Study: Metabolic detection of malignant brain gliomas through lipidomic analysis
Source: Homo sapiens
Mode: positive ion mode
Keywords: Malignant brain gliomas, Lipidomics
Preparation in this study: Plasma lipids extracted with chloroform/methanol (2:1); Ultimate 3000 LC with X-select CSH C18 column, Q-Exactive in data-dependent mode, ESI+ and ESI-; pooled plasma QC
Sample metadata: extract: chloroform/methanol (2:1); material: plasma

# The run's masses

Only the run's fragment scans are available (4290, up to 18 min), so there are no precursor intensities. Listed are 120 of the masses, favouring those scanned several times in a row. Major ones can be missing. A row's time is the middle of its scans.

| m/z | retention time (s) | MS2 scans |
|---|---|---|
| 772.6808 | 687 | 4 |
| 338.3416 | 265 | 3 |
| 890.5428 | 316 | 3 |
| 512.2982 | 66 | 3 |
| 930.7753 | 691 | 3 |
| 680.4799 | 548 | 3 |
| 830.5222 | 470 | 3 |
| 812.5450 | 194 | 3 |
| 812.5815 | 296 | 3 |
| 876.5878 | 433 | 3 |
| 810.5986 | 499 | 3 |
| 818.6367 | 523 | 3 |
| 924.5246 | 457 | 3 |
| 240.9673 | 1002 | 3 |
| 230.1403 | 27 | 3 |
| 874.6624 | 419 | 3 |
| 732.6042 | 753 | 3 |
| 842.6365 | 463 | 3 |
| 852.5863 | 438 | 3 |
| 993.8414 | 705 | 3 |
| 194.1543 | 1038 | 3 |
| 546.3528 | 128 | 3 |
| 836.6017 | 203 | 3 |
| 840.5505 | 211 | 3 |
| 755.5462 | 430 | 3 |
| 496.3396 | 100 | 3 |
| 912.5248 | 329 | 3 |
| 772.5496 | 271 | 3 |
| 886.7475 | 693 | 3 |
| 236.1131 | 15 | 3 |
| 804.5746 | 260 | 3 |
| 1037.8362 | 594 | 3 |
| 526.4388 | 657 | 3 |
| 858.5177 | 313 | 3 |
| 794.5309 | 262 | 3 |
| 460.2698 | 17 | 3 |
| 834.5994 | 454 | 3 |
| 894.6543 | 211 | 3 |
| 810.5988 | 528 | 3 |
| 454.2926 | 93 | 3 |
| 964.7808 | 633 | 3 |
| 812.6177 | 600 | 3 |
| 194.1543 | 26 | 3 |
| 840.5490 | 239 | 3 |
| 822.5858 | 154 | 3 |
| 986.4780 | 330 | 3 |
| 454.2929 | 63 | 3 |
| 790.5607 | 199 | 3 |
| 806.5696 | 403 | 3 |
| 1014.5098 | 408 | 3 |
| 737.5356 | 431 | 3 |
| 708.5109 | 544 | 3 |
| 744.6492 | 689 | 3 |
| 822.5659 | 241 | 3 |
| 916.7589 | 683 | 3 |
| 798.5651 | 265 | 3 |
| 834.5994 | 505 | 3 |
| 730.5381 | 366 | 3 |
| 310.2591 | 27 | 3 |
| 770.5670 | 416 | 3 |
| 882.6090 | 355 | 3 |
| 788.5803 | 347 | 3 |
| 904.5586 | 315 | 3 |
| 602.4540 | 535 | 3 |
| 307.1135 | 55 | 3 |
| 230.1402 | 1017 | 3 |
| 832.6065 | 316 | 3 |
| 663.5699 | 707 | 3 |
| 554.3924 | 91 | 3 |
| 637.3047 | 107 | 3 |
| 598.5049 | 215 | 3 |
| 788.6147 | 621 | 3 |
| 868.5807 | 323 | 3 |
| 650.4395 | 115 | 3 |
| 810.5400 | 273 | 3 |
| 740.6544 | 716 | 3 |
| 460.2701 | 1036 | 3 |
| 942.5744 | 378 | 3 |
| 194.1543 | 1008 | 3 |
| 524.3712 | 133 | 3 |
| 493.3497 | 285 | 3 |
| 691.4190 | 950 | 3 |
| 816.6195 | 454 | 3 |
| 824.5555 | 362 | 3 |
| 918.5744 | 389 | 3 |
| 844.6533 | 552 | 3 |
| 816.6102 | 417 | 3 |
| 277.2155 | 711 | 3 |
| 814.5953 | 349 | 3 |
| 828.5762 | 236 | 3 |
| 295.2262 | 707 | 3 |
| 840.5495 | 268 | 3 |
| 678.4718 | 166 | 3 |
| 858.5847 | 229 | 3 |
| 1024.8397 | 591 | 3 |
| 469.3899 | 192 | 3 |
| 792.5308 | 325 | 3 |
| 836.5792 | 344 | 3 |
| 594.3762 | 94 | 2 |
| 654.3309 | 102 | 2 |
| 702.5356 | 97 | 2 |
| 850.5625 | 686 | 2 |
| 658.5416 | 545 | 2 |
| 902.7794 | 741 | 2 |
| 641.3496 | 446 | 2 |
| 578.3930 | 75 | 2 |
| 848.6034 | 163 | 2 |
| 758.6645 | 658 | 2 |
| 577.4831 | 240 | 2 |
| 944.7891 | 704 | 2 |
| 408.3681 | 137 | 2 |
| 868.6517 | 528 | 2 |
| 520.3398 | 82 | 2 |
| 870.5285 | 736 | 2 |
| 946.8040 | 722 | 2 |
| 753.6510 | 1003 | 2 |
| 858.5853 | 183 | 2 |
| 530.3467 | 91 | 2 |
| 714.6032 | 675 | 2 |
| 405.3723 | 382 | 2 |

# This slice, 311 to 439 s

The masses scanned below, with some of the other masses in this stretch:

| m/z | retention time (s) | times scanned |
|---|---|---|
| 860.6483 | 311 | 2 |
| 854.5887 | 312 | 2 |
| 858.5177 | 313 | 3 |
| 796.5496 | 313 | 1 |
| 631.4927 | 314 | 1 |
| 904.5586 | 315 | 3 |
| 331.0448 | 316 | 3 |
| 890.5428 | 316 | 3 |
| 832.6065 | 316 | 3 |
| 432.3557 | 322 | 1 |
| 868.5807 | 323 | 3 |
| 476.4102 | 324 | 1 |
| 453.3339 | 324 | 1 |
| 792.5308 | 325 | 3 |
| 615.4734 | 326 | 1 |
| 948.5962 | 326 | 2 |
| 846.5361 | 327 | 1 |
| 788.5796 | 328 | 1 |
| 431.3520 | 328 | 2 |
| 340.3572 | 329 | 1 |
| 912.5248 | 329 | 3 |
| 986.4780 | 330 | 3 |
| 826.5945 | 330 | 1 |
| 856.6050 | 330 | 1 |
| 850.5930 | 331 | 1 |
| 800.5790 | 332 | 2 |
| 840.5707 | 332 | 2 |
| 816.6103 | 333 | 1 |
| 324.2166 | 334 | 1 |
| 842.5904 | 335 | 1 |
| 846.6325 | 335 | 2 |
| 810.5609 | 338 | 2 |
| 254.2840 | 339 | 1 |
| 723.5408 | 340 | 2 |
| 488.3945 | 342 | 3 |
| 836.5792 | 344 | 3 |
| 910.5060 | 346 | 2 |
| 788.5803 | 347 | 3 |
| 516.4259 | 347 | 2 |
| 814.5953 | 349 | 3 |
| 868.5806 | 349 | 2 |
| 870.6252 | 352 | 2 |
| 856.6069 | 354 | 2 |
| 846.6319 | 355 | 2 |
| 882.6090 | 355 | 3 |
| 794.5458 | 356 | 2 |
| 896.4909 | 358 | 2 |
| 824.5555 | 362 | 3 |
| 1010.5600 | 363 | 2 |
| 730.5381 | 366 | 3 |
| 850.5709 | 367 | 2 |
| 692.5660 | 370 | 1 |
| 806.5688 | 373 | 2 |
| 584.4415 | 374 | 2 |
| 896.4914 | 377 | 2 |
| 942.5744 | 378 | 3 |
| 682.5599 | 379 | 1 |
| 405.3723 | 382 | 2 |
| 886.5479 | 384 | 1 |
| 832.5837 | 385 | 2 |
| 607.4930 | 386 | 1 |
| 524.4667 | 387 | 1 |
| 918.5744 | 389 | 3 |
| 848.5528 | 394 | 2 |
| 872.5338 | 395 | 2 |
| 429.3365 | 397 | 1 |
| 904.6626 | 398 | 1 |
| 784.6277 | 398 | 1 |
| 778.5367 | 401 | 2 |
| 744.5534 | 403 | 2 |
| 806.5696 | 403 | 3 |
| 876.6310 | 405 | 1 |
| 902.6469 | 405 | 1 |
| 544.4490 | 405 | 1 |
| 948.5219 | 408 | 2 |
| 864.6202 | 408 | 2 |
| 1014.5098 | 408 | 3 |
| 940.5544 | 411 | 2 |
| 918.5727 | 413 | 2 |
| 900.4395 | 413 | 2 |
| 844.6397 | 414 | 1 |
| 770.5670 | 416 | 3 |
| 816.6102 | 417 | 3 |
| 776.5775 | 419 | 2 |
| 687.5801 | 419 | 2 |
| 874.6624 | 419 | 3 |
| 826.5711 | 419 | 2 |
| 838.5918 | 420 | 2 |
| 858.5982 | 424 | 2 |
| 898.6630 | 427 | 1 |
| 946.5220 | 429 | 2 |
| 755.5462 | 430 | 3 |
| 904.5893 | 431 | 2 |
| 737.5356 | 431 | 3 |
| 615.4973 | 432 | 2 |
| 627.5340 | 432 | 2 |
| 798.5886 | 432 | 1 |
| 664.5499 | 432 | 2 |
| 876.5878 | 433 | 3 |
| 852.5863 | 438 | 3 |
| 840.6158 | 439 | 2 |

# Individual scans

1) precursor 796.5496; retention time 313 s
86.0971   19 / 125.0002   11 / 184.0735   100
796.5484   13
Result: Likely formula C44H78NO9P ([M+H]+, ion C44H79NO9P+). Class: Glycerophospholipids.
Fragment ions: 86.0971 C5H12N+; 125.0002 C2H6O4P+; 796.5484 precursor

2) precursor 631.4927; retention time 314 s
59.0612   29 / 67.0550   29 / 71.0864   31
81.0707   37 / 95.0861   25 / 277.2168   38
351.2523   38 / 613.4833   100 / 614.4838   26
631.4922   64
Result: Tentative composition C39H67O6+.
Fragment ions: 67.0550 C5H7+; 71.0864 C5H11+; 81.0707 C6H9+; 95.0861 C7H11+; 277.2168 C18H29O2+; 351.2523 C21H35O4+; 613.4833 C39H65O5+ (loss of H2O); 631.4922 precursor

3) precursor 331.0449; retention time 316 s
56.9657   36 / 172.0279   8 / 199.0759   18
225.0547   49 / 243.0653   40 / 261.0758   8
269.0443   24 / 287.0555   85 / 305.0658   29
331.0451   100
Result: Precursor loses CO2 to 287.0555. No formula scored well. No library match.

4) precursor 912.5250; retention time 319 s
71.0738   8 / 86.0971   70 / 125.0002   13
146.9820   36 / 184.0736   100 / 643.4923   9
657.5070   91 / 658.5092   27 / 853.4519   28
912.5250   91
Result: Precursor loses C3H9N to 853.4519. Small ions: 86.0971 C5H12N+. No formula scored well. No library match.

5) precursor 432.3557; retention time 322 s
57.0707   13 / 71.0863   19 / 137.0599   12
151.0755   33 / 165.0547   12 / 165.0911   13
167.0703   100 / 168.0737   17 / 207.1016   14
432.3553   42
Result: Ion formula C28H47O3+; adduct and structure open. The selected precursor is its M+1 isotope peak.

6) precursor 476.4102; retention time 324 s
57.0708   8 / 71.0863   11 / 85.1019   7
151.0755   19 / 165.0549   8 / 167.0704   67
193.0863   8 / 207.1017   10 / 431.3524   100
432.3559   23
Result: Precursor loses C2H7N to 431.3524. Formula candidates: C30H54NO3+ 0.77. The first would be C30H53NO3 as [M+H]+. Assuming C30H54NO3+: assigned ions: 431.3524 C28H47O3+, 207.1017 C12H15O3+, 193.0863 C11H13O3+, 167.0704 C9H11O3+, 165.0549 C9H9O3+, 151.0755 C9H11O2+, 85.1019 C6H13+, 71.0863 C5H11+, 57.0708 C4H9+. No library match.

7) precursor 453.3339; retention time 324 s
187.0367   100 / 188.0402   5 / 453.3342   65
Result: Likely formula C28H46O3 ([M+Na]+, ion C28H46NaO3+). This ion alone may not settle the call.
Fragment ions: 187.0367 C9H8NaO3+; 453.3342 precursor

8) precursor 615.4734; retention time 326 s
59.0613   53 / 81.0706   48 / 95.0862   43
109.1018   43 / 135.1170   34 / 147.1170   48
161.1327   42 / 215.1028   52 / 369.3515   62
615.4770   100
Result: Small ions: 161.1327 C12H17+, 147.1170 C11H15+, 135.1170 C10H15+, 109.1018 C8H13+, 95.0862 C7H11+, 81.0706 C6H9+, 59.0613 C2H7N2+. Formula candidates: C37H63N2O5+ 0.26. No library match.

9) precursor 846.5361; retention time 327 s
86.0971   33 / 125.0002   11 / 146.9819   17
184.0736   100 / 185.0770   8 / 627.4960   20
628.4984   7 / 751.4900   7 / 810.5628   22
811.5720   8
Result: Precursor loses HCl to 810.5628. Small ions: 86.0971 C5H12N+. No formula scored well. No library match.

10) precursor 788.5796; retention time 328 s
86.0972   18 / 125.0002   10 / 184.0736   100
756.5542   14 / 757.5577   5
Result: Tentative composition C43H83NO9P+.
Fragment ions: 86.0972 C5H12N+; 125.0002 C2H6O4P+; 756.5542 C42H79NO8P+ (loss of CH4O)

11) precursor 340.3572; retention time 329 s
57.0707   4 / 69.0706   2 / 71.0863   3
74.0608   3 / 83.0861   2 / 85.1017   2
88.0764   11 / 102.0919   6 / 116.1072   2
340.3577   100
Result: Tentatively Docosanamide, CCCCCCCCCCCCCCCCCCCCCC(N)=O or a related isomer (C22H45NO, [M+H]+). Class: Fatty Acyls.
Fragment ions: 57.0707 C4H9+; 69.0706 C5H9+; 71.0863 C5H11+; 74.0608 C3H8NO+; 83.0861 C6H11+; 85.1017 C6H13+; 88.0764 C4H10NO+; 102.0919 C5H12NO+; 116.1072 C6H14NO+; 340.3577 precursor

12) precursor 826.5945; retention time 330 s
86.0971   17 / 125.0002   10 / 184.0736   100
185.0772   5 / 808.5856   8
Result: Likely formula C46H84NO9P ([M+H]+, ion C46H85NO9P+). Class: Glycerophospholipids.
Fragment ions: 86.0971 C5H12N+; 125.0002 C2H6O4P+; 808.5856 C46H83NO8P+ (loss of H2O)

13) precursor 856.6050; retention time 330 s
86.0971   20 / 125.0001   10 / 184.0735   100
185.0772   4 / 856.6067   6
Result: Tentative composition C45H88NNaO10P+. This ion alone may not settle the call.
Fragment ions: 86.0971 C5H12N+; 856.6067 precursor

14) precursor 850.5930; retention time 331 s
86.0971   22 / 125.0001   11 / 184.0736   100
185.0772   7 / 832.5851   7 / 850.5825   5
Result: Tentatively the lipid PC 40:6;O (C48H84NO9P, [M+H]+).
Fragment ions: 86.0971 C5H12N+; 125.0001 C2H6O4P+; 832.5851 C48H83NO8P+ (loss of H2O)

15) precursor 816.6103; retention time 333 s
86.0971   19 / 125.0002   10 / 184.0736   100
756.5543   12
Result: Tentative composition C45H87NO9P+.
Fragment ions: 86.0971 C5H12N+; 125.0002 C2H6O4P+; 756.5543 C42H79NO8P+ (loss of C3H8O)

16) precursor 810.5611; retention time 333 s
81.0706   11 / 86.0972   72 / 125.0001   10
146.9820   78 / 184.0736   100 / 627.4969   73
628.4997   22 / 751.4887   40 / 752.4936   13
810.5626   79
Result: Tentative composition C43H82NNaO9P+.
Fragment ions: 81.0706 C6H9+; 86.0972 C5H12N+; 146.9820 C2H5NaO4P+; 751.4887 C40H73NaO9P+ (loss of C3H9N); 810.5626 precursor

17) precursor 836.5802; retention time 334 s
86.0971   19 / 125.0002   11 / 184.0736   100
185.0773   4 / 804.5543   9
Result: Tentative composition C47H83NO9P+.
Fragment ions: 86.0971 C5H12N+; 125.0002 C2H6O4P+; 804.5543 C46H79NO8P+ (loss of CH4O)

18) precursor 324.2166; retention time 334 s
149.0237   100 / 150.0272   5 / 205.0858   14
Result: Tentatively 2-O-(3-methylbutyl) 1-O-pentyl benzene-1,2-dicarboxylate, CCCCCOC(=O)c1ccccc1C(=O)OCCC(C)C or a related isomer (C18H26O4, [M+NH4]+).
Fragment ions: 149.0237 C8H5O3+

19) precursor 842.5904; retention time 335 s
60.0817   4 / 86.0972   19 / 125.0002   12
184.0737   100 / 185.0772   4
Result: Tentatively the lipid PC 38:4;O2 (C46H84NO10P, [M+H]+).
Fragment ions: 60.0817 C3H10N+; 86.0972 C5H12N+; 125.0002 C2H6O4P+

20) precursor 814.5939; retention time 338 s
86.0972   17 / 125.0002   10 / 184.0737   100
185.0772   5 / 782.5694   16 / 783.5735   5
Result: Precursor loses CH4O to 782.5694. Small ions: 86.0972 C5H12N+. No formula scored well. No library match.

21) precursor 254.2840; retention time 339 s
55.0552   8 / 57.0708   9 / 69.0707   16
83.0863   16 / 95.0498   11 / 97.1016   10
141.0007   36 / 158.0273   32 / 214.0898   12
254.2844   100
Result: Small ions: 97.1016 C7H13+, 83.0863 C6H11+, 69.0707 C5H9+, 57.0708 C4H9+, 55.0552 C4H7+. No formula scored well. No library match.

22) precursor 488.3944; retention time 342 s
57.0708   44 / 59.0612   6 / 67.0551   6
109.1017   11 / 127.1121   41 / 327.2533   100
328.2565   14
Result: Tentative composition C27H54NO6+.
Fragment ions: 57.0708 C4H9+; 67.0551 C5H7+; 109.1017 C8H13+; 127.1121 C8H15O+; 327.2533 C19H35O4+ (loss of C8H19NO2)

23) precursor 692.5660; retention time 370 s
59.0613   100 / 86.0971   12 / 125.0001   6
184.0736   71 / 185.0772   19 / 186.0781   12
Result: Small ions: 86.0971 C5H12N+, 59.0613 C2H7N2+. Formula candidates: C37H79N3O6P+ 0.08. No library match.

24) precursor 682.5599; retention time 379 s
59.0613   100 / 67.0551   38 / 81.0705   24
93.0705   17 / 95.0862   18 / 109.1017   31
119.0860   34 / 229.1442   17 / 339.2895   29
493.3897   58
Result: Small ions: 119.0860 C9H11+, 109.1017 C8H13+, 95.0862 C7H11+, 93.0705 C7H9+, 81.0705 C6H9+, 67.0551 C5H7+, 59.0613 C2H7N2+. No formula scored well. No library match.

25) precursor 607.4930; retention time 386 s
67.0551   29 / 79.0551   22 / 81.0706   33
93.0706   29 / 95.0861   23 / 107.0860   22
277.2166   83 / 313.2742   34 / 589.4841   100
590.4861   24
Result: Tentative composition C37H67O6+.
Fragment ions: 67.0551 C5H7+; 79.0551 C6H7+; 81.0706 C6H9+; 93.0706 C7H9+; 95.0861 C7H11+; 107.0860 C8H11+; 277.2166 C18H29O2+; 313.2742 C19H37O3+; 589.4841 C37H65O5+ (loss of H2O)

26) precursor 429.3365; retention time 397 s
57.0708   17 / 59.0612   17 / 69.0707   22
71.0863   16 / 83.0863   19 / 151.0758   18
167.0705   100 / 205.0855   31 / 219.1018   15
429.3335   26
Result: Tentative composition C28H45O3+.
Fragment ions: 57.0708 C4H9+; 69.0707 C5H9+; 71.0863 C5H11+; 83.0863 C6H11+; 151.0758 C9H11O2+; 167.0705 C9H11O3+; 205.0855 C12H13O3+; 219.1018 C13H15O3+; 429.3335 precursor

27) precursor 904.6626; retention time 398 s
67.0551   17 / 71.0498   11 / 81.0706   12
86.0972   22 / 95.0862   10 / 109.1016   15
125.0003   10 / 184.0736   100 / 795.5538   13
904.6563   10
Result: Small ions: 109.1016 C8H13+, 95.0862 C7H11+, 86.0972 C5H12N+, 81.0706 C6H9+, 67.0551 C5H7+. No formula scored well. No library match.

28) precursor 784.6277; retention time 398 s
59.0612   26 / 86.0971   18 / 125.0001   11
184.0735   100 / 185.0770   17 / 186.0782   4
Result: Likely formula C45H86NO7P ([M+H]+, ion C45H87NO7P+).
Fragment ions: 86.0971 C5H12N+; 125.0001 C2H6O4P+

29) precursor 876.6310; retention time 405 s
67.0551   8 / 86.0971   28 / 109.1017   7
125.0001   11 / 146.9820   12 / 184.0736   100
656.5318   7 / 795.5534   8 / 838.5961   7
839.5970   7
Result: Small ions: 109.1017 C8H13+, 86.0971 C5H12N+, 67.0551 C5H7+. No formula scored well. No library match.

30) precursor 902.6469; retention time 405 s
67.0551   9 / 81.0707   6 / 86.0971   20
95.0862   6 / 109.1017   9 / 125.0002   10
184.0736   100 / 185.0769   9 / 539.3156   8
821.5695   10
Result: Small ions: 109.1017 C8H13+, 95.0862 C7H11+, 86.0971 C5H12N+, 81.0707 C6H9+, 67.0551 C5H7+. No formula scored well. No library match.

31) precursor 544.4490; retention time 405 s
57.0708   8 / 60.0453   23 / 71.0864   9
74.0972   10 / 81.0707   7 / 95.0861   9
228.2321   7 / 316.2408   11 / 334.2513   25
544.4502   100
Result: Best formula C31H62NO4P as [M+H]+; not identified further.
Fragment ions: 57.0708 C4H9+; 60.0453 C2H6NO+; 71.0864 C5H11+; 74.0972 C4H12N+; 81.0707 C6H9+; 95.0861 C7H11+; 228.2321 C14H30NO+; 334.2513 C17H37NO3P+; 544.4502 precursor

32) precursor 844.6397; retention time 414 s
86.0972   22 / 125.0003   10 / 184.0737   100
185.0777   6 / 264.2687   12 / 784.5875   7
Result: Tentative composition C47H91NO9P+.
Fragment ions: 86.0972 C5H12N+; 125.0003 C2H6O4P+; 264.2687 C18H34N+; 784.5875 C44H83NO8P+ (loss of C3H8O)

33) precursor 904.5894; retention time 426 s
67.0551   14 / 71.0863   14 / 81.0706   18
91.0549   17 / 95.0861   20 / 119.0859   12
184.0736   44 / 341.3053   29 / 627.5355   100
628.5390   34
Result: [M+NH4]+ of PI 38:4, C47H83O13P (rule-based lipid annotation).
Fragment ions: 67.0551 C5H7+; 71.0863 C5H11+; 81.0706 C6H9+; 91.0549 C7H7+; 95.0861 C7H11+; 119.0859 C9H11+; 341.3053 C21H41O3+; 627.5355 C41H71O4+

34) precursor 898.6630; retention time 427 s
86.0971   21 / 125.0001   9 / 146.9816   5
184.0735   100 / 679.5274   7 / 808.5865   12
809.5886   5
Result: Likely formula C54H94NO8P ([M+H-H2O]+, ion C54H93NO7P+).
Fragment ions: 86.0971 C5H12N+; 125.0001 C2H6O4P+; 679.5274 C44H72O3P+

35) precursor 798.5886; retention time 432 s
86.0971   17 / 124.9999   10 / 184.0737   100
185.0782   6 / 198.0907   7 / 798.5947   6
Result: Tentative composition C45H83NO8P+.

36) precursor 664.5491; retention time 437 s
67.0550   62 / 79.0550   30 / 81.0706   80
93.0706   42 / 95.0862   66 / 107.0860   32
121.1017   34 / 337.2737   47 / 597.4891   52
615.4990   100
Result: Ion formula C40H74NO6+; adduct and structure open.
Fragment ions: 67.0550 C5H7+; 79.0550 C6H7+; 81.0706 C6H9+; 93.0706 C7H9+; 95.0862 C7H11+; 107.0860 C8H11+; 121.1017 C9H13+; 337.2737 C21H37O3+; 597.4891 C39H65O4+; 615.4990 C39H67O5+

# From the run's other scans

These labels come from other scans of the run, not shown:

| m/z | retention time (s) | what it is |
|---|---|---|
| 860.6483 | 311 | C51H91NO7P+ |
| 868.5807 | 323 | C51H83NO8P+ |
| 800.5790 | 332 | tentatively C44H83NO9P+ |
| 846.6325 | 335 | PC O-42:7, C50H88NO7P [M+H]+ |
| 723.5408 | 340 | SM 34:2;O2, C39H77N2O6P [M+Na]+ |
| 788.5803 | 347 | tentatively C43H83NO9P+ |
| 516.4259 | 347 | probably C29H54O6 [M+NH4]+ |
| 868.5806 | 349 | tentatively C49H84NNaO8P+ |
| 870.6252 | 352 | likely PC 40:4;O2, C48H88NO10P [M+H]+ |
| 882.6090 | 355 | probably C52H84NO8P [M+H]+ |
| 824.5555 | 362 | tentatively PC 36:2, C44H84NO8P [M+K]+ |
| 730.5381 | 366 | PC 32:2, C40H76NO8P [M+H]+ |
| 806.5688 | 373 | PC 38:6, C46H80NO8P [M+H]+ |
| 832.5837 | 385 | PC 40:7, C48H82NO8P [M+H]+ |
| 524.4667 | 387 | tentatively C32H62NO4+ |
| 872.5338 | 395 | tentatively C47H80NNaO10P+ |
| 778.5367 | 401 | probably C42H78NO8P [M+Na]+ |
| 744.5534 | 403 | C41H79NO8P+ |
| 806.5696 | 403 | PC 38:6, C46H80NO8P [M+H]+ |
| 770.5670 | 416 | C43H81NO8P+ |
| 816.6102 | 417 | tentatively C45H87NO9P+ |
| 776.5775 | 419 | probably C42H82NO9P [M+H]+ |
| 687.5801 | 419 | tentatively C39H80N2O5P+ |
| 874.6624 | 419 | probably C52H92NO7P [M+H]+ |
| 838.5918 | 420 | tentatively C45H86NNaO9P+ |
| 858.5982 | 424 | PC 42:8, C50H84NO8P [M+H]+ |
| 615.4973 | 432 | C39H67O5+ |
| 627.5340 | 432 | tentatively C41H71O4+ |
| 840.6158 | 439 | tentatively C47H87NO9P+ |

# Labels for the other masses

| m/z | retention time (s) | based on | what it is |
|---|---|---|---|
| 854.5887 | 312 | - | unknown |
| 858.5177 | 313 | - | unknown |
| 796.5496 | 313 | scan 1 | probably C44H78NO9P [M+H]+ |
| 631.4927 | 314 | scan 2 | tentatively C39H67O6+ |
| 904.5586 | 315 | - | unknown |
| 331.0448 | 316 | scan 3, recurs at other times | unknown (perhaps background, or a peak's tail) |
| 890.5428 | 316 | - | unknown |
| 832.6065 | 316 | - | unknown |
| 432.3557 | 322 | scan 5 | perhaps an isotope peak of C28H47O3+ |
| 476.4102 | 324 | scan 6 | unknown |
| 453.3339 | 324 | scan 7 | probably C28H46O3 [M+Na]+ |
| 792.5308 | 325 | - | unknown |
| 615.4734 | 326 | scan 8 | unknown |
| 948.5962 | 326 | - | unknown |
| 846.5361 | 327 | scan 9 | unknown |
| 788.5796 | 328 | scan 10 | tentatively C43H83NO9P+ |
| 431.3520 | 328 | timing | probably [M+H]+ of the molecule that gives 453.3339 (C28H46O3) |
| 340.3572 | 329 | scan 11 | tentatively Docosanamide or an isomer, C22H45NO [M+H]+, usually a lab contaminant |
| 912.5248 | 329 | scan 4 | unknown |
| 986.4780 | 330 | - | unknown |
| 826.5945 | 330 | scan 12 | probably C46H84NO9P [M+H]+ |
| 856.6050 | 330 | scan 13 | tentatively C45H88NNaO10P+ |
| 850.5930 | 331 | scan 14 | tentatively PC 40:6;O, C48H84NO9P [M+H]+ |
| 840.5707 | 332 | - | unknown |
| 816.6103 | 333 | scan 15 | tentatively C45H87NO9P+ |
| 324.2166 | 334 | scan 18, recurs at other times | tentatively 2-O-(3-methylbutyl) 1-O-pentyl benzene-1,2-dicarboxylate or an isomer, C18H26O4 [M+NH4]+, usually a lab contaminant (perhaps background, or a peak's tail) |
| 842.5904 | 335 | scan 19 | tentatively PC 38:4;O2, C46H84NO10P [M+H]+ |
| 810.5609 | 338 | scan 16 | tentatively C43H82NNaO9P+ |
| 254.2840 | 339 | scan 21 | unknown |
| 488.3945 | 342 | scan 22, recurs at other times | tentatively C27H54NO6+ (perhaps background, or a peak's tail) |
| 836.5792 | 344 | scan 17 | tentatively C47H83NO9P+ |
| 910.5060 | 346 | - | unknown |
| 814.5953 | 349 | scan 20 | unknown |
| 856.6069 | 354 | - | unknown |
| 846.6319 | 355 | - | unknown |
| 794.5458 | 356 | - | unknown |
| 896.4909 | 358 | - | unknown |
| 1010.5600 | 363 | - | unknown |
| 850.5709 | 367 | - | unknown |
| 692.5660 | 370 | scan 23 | unknown |
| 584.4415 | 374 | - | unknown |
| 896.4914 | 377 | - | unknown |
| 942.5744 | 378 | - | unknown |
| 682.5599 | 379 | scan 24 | unknown |
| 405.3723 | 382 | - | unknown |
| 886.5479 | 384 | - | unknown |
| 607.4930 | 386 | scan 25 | tentatively C37H67O6+ |
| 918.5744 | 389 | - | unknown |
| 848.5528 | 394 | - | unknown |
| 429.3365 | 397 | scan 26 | tentatively C28H45O3+ |
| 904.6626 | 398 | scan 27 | unknown |
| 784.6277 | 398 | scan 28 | probably C45H86NO7P [M+H]+ |
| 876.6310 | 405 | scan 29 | unknown |
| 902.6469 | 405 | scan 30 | unknown |
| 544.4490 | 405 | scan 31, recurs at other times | probably C31H62NO4P [M+H]+ (perhaps background, or a peak's tail) |
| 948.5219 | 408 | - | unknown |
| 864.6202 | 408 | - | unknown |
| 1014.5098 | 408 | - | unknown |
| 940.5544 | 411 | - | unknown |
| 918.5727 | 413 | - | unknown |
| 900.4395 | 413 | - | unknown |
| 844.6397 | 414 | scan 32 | tentatively C47H91NO9P+ |
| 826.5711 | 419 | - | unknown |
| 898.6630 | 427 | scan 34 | probably C54H94NO8P [M+H-H2O]+ |
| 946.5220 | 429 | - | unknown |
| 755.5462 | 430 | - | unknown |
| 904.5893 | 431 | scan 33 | PI 38:4, C47H83O13P [M+NH4]+ |
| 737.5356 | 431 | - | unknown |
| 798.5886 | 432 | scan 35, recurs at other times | perhaps an isotope peak of C45H83NO8P+ (perhaps background, or a peak's tail) |
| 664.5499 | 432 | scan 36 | C40H74NO6+ |
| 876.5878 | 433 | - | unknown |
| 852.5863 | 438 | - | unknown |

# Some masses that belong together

- At 324 s, 2 masses probably come from one molecule, C28H46O3: 453.3339 [M+Na]+ and 431.3520 [M+H]+.